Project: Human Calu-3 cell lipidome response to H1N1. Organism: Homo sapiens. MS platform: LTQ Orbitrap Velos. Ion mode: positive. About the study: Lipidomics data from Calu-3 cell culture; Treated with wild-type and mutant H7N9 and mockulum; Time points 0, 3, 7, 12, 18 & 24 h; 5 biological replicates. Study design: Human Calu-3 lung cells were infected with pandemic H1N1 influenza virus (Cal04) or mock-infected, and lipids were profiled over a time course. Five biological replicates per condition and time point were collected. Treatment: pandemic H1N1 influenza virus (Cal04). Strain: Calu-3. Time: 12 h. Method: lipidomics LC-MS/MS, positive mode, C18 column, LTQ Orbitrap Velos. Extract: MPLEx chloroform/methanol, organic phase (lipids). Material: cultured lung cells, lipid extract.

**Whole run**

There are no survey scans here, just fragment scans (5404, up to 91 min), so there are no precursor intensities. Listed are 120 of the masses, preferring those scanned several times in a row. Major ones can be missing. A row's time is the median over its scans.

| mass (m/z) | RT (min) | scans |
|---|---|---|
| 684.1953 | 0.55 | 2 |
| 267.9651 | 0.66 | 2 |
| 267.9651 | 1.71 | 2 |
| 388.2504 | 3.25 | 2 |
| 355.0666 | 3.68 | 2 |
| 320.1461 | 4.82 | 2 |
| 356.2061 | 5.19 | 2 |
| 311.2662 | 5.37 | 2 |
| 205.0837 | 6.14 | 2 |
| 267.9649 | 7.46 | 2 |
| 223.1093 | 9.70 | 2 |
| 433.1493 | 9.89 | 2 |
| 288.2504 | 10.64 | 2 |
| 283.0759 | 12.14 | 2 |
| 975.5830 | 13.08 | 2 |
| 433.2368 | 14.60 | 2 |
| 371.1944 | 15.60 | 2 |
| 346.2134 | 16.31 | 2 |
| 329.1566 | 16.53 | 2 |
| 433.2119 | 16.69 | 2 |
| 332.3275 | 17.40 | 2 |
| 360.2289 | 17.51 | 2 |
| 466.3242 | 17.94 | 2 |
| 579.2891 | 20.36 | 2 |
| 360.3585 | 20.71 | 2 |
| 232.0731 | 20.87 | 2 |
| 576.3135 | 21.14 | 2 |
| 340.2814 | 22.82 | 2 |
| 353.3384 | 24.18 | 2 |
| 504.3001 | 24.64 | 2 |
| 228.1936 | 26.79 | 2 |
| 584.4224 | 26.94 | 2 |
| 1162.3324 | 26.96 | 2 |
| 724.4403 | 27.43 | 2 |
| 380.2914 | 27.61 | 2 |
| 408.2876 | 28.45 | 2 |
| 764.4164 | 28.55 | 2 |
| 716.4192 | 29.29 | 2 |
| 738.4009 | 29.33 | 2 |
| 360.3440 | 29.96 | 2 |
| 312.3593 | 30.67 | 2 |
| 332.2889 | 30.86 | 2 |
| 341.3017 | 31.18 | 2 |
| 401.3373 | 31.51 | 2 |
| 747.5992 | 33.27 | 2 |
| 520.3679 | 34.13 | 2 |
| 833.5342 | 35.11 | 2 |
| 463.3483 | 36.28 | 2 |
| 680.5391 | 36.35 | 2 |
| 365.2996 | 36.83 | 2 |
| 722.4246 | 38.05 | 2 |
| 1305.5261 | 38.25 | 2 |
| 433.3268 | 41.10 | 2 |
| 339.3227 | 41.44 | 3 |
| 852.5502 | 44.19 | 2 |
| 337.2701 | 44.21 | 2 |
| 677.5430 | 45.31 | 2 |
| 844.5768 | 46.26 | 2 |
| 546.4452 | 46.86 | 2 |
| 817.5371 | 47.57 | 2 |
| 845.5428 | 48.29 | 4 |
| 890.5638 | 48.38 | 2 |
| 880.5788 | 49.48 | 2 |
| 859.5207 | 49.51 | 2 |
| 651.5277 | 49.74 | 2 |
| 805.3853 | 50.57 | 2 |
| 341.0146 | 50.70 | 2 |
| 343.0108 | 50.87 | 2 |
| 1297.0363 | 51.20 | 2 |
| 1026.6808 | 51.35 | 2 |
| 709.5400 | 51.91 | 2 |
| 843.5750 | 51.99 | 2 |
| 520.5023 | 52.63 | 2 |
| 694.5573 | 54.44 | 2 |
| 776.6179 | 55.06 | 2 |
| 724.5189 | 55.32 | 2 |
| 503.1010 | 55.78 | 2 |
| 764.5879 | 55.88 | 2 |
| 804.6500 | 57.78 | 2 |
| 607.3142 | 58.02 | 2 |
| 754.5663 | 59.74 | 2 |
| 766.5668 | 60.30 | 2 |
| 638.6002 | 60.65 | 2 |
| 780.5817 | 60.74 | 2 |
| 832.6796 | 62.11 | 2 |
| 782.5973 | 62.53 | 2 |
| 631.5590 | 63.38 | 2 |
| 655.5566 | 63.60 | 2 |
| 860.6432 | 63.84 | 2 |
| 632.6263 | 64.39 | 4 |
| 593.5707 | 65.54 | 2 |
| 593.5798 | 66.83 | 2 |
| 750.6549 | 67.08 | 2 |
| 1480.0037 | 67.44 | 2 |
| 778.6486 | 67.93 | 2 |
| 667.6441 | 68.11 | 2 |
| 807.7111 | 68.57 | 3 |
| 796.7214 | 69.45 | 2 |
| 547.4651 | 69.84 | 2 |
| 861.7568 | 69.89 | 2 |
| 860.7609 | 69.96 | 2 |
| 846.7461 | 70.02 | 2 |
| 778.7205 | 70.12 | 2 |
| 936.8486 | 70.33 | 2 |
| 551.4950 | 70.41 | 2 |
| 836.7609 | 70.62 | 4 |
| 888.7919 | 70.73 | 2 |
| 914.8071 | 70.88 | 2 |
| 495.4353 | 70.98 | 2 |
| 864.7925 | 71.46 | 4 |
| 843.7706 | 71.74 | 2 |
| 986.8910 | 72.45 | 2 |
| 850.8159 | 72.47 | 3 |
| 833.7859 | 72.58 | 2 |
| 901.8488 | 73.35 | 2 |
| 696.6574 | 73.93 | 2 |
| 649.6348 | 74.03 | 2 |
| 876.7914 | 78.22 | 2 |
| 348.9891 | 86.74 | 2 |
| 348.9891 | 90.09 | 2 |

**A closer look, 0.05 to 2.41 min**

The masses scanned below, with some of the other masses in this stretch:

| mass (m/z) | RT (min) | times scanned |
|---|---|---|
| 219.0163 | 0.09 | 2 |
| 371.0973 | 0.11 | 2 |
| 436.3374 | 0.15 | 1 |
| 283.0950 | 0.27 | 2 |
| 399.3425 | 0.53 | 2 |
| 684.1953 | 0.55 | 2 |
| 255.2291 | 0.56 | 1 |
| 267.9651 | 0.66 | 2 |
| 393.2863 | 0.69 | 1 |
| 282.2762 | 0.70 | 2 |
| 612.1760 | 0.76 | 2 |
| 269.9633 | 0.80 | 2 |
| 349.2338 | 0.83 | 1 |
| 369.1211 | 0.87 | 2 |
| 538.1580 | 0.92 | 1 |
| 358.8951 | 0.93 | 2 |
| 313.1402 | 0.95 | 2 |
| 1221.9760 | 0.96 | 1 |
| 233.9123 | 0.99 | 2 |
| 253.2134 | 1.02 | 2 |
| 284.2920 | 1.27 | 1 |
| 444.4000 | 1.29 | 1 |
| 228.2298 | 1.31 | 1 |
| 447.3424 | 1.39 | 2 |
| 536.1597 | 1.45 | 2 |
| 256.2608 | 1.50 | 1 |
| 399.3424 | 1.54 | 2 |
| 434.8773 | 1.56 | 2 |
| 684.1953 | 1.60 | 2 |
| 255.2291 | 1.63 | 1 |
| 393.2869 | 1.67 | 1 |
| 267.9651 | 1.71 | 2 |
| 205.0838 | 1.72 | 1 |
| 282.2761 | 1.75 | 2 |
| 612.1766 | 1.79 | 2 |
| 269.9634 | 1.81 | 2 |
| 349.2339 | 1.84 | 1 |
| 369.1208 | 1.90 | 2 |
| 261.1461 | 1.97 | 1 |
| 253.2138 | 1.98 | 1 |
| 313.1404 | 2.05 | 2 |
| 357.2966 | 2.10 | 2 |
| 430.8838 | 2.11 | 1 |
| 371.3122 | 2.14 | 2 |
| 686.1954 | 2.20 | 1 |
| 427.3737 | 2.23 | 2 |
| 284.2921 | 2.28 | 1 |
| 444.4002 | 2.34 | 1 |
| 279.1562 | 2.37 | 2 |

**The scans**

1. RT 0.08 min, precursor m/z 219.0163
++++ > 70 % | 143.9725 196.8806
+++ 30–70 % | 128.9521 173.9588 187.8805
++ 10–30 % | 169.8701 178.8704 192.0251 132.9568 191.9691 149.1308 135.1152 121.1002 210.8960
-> Likely inorganic or metal-containing ion.

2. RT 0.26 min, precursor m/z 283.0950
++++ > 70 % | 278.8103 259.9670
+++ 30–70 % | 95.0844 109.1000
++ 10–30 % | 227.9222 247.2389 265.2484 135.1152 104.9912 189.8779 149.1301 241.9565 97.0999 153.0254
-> Fragments with one fitting formula: 109.1000 C8H13+, 97.0999 C7H13+, 95.0844 C7H11+.

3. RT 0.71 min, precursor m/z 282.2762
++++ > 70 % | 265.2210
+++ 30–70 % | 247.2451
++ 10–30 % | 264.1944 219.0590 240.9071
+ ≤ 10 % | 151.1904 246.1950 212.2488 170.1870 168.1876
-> The ion is C18H36NO+. This scan alone may not settle the call. Some main peaks are unassigned, so the spectrum may be mixed.

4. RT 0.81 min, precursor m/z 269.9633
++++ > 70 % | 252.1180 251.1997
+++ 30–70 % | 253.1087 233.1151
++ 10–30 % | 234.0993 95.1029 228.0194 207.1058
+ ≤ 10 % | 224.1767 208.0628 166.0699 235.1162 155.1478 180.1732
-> Likely inorganic or metal-containing ion. This scan alone may not settle the call.

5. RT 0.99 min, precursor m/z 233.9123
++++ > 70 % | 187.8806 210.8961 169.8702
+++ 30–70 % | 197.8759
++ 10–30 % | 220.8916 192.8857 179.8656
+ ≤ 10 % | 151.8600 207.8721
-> Likely inorganic or metal-containing ion.

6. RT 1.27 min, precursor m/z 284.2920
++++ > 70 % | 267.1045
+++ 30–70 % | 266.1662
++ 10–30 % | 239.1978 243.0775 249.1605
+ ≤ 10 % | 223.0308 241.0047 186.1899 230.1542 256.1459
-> Tentative composition C18H38NO+. Some main peaks are unassigned, so the spectrum may be mixed.

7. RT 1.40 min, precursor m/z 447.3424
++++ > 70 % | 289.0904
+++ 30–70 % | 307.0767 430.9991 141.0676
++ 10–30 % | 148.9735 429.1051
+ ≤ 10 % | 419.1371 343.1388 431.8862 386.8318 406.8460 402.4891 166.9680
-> Tentative composition C28H47O4+. Some main peaks are unassigned, so the spectrum may be mixed.

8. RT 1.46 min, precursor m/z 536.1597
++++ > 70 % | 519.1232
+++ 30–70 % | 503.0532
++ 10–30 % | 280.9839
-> Likely siloxane background ion. This scan alone may not settle the call.

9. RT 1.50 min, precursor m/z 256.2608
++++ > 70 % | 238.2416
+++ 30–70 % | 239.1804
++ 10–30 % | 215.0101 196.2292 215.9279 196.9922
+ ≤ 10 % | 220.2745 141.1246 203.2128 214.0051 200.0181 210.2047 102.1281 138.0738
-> Tentative composition C16H34NO+. This scan alone may not settle the call. Some main peaks are unassigned, so the spectrum may be mixed.

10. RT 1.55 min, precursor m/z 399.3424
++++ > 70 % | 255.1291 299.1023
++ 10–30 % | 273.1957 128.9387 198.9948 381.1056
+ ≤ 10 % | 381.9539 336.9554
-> The ion is C24H47O4+. This scan alone may not settle the call. Some main peaks are unassigned, so the spectrum may be mixed.

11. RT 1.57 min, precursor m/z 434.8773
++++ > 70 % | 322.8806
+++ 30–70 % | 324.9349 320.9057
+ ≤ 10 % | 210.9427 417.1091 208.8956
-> Likely inorganic or metal-containing ion.

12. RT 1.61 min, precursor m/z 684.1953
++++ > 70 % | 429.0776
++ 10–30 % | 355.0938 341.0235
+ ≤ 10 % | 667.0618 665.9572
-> Likely siloxane background ion. This scan alone may not settle the call.

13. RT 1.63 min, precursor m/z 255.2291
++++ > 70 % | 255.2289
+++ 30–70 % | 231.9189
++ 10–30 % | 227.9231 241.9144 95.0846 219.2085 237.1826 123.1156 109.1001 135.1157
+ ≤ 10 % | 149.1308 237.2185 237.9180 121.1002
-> Tentative composition C16H31O2+.

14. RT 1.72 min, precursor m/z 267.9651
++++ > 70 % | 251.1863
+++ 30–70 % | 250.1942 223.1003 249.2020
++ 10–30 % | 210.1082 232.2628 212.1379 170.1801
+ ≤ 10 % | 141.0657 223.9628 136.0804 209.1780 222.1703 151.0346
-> Likely inorganic or metal-containing ion. This scan alone may not settle the call.

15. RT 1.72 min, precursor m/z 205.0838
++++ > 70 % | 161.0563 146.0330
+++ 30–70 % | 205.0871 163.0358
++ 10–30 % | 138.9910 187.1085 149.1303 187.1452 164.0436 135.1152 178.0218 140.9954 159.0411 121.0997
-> Likely inorganic or metal-containing ion. This scan alone may not settle the call.

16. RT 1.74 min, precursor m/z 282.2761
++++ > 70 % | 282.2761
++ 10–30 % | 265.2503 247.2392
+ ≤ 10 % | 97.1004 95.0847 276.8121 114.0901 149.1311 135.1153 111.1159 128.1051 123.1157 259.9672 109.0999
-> A weak lead: FA 18:1 amide, C18H35NO, [M+H]+.
Assigned peaks: m/z 95.0847 C7H11+; m/z 97.1004 C7H13+; m/z 109.0999 C8H13+; m/z 111.1159 C8H15+; m/z 114.0901 C6H12NO+; m/z 123.1157 C9H15+; m/z 128.1051 C7H14NO+; m/z 135.1153 C10H15+; m/z 149.1311 C11H17+; m/z 247.2392 C18H31+ (loss of H2O + NH3); m/z 265.2503 C18H33O+ (loss of NH3); m/z 282.2761 C18H36NO+ precursor

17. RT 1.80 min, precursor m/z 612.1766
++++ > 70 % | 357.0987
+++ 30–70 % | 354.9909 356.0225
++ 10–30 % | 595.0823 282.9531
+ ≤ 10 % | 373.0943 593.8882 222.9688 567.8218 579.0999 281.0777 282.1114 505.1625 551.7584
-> Likely siloxane background ion. This scan alone may not settle the call.

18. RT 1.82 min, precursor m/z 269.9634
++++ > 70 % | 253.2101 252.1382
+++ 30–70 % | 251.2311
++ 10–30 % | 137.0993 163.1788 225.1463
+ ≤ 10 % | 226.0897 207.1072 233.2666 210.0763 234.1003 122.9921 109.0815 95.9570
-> Likely inorganic or metal-containing ion. This scan alone may not settle the call.

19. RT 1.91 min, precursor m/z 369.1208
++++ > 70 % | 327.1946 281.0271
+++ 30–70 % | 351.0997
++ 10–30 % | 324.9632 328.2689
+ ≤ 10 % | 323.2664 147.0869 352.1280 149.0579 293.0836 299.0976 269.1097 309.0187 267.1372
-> Tentative composition C21H22O4P+. This scan alone may not settle the call. Some main peaks are unassigned, so the spectrum may be mixed.

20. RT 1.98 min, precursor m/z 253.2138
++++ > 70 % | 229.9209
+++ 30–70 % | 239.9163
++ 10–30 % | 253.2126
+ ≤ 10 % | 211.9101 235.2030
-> Tentative composition C16H29O2+. The call may need more than this one scan. Some main peaks are unassigned, so the spectrum may be mixed.

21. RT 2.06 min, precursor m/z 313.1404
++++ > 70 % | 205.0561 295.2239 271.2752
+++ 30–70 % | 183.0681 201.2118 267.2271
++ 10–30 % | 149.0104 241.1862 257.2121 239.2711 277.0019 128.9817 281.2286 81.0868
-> Tentative composition C19H21O4+. This scan alone may not settle the call. Some main peaks are unassigned, so the spectrum may be mixed.

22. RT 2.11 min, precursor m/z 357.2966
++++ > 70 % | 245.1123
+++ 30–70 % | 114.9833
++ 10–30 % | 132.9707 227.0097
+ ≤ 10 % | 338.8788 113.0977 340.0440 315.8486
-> The ion is C21H41O4+. This scan alone may not settle the call. Some main peaks are unassigned, so the spectrum may be mixed.

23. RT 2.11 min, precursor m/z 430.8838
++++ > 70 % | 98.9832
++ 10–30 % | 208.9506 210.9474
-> Likely inorganic or metal-containing ion.

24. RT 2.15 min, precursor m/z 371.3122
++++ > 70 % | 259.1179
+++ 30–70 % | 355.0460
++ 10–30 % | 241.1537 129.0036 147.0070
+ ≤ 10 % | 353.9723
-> The ion is C22H43O4+. This scan alone may not settle the call. Some main peaks are unassigned, so the spectrum may be mixed.

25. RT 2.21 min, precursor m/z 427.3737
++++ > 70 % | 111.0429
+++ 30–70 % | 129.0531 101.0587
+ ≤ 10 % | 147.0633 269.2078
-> Ion C26H51O4+, likely [M+H]+ of C26H50O4; structure open. Likely class: Fatty Acyls.
Assigned peaks: m/z 101.0587 C5H9O2+; m/z 111.0429 C6H7O2+; m/z 129.0531 C6H9O3+; m/z 147.0633 C6H11O4+; m/z 269.2078 C16H29O3+
Structure candidates for C26H50O4 [M+H]+, most likely first: bis(8-methylnonyl) hexanedioate, CC(C)CCCCCCCOC(=O)CCCCC(=O)OCCCCCCCC(C)C (0.21); didecyl hexanedioate, CCCCCCCCCCOC(=O)CCCCC(=O)OCCCCCCCCCC (0.08); bis(5-methyl-2-propan-2-ylhexyl) hexanedioate, CC(C)CCC(COC(=O)CCCCC(=O)OCC(CCC(C)C)C(C)C)C(C)C (0.03); none of these (0.68)

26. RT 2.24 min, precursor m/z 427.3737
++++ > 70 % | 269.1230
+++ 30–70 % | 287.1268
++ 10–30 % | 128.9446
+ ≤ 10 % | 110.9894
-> The ion is C26H51O4+. This scan alone may not settle the call. Some main peaks are unassigned, so the spectrum may be mixed.

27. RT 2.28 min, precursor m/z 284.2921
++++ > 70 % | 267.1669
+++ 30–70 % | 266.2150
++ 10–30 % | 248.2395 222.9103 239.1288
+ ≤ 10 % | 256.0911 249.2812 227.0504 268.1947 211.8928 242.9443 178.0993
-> Tentative composition C18H38NO+. Some main peaks are unassigned, so the spectrum may be mixed.

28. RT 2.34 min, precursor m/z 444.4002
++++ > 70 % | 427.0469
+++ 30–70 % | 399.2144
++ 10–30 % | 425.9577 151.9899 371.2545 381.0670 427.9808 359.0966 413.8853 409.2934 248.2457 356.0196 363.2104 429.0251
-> Tentative composition C26H54NO4+. Another ion of the same compound would help confirm this. Some main peaks are unassigned, so the spectrum may be mixed.

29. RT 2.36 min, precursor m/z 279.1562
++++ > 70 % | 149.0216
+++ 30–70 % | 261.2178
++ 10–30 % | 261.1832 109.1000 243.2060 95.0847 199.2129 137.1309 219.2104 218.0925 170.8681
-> Ion C16H23O4+, likely [M+H]+ of C16H22O4; structure open. Likely class: Benzene and substituted derivatives.
Assigned peaks: m/z 95.0847 C7H11+; m/z 109.1000 C8H13+; m/z 137.1309 C10H17+; m/z 149.0216 C8H5O3+
Structure candidates for C16H22O4 [M+H]+, most likely first: Dibutyl phthalate, CCCCOC(=O)c1ccccc1C(=O)OCCCC (0.31); Diisobutyl phthalate, CC(C)COC(=O)c1ccccc1C(=O)OCC(C)C (0.04); Octyl hydrogen phthalate, CCCCCCCCOC(=O)c1ccccc1C(=O)O (0.03); none of these (0.62)

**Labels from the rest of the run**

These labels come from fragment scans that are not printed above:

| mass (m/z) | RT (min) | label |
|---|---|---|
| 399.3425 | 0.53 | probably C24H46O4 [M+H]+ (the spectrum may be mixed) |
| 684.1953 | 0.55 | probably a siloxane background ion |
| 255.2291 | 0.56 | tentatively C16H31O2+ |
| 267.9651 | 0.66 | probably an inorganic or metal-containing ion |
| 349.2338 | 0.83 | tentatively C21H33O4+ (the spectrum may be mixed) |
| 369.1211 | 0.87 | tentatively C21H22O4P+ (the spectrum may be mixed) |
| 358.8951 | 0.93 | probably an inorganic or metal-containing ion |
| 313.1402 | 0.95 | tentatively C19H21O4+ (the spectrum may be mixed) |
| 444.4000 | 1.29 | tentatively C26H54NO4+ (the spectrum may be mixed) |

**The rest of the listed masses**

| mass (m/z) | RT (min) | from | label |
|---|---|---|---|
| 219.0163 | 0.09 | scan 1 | probably an inorganic or metal-containing ion |
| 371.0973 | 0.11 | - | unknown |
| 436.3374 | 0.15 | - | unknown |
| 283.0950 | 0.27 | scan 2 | unknown |
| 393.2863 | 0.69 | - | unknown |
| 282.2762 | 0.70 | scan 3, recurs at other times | probably C18H36NO+ (the spectrum may be mixed) (perhaps background, or a peak's tail) |
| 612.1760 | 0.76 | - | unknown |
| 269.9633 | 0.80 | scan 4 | probably an inorganic or metal-containing ion |
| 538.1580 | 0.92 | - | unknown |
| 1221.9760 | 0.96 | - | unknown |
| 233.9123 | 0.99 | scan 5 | probably an inorganic or metal-containing ion |
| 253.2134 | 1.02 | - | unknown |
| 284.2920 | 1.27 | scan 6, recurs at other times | tentatively C18H38NO+ (the spectrum may be mixed) (perhaps background, or a peak's tail) |
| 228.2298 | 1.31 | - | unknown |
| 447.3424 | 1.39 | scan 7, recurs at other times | tentatively C28H47O4+ (the spectrum may be mixed) (perhaps background, or a peak's tail) |
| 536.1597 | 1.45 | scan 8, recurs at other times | probably a siloxane background ion (perhaps background, or a peak's tail) |
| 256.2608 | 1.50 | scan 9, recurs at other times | tentatively C16H34NO+ (the spectrum may be mixed) (perhaps background, or a peak's tail) |
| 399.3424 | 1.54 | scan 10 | probably C24H47O4+ (the spectrum may be mixed) |
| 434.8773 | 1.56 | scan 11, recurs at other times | probably an inorganic or metal-containing ion (perhaps background, or a peak's tail) |
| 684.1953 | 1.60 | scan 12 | probably a siloxane background ion |
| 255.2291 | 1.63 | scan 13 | tentatively C16H31O2+ |
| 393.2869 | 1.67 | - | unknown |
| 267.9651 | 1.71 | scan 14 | probably an inorganic or metal-containing ion |
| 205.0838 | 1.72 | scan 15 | probably an inorganic or metal-containing ion |
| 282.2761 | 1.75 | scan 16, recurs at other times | tentatively FA 18:1 amide, C18H35NO [M+H]+, usually a lab contaminant (perhaps background, or a peak's tail) |
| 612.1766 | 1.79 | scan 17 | probably a siloxane background ion |
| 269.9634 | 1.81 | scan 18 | probably an inorganic or metal-containing ion |
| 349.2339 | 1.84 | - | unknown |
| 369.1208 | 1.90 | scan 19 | tentatively C21H22O4P+ (the spectrum may be mixed) |
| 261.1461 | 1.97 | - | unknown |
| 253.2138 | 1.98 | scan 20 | tentatively C16H29O2+ (the spectrum may be mixed) |
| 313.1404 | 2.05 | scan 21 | tentatively C19H21O4+ (the spectrum may be mixed) |
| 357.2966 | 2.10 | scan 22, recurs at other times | probably C21H41O4+ (the spectrum may be mixed) (perhaps background, or a peak's tail) |
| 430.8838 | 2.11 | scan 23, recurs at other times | probably an inorganic or metal-containing ion (perhaps background, or a peak's tail) |
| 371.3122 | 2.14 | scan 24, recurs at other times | probably C22H43O4+ (the spectrum may be mixed) (perhaps background, or a peak's tail) |
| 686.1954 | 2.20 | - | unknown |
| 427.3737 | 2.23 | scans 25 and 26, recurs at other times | probably C26H50O4 [M+H]+ (perhaps background, or a peak's tail) |
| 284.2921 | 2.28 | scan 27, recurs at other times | tentatively C18H38NO+ (the spectrum may be mixed) (perhaps background, or a peak's tail) |
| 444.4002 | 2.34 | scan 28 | tentatively C26H54NO4+ (the spectrum may be mixed) |
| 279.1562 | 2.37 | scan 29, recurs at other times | probably C16H22O4 [M+H]+ (perhaps background, or a peak's tail) |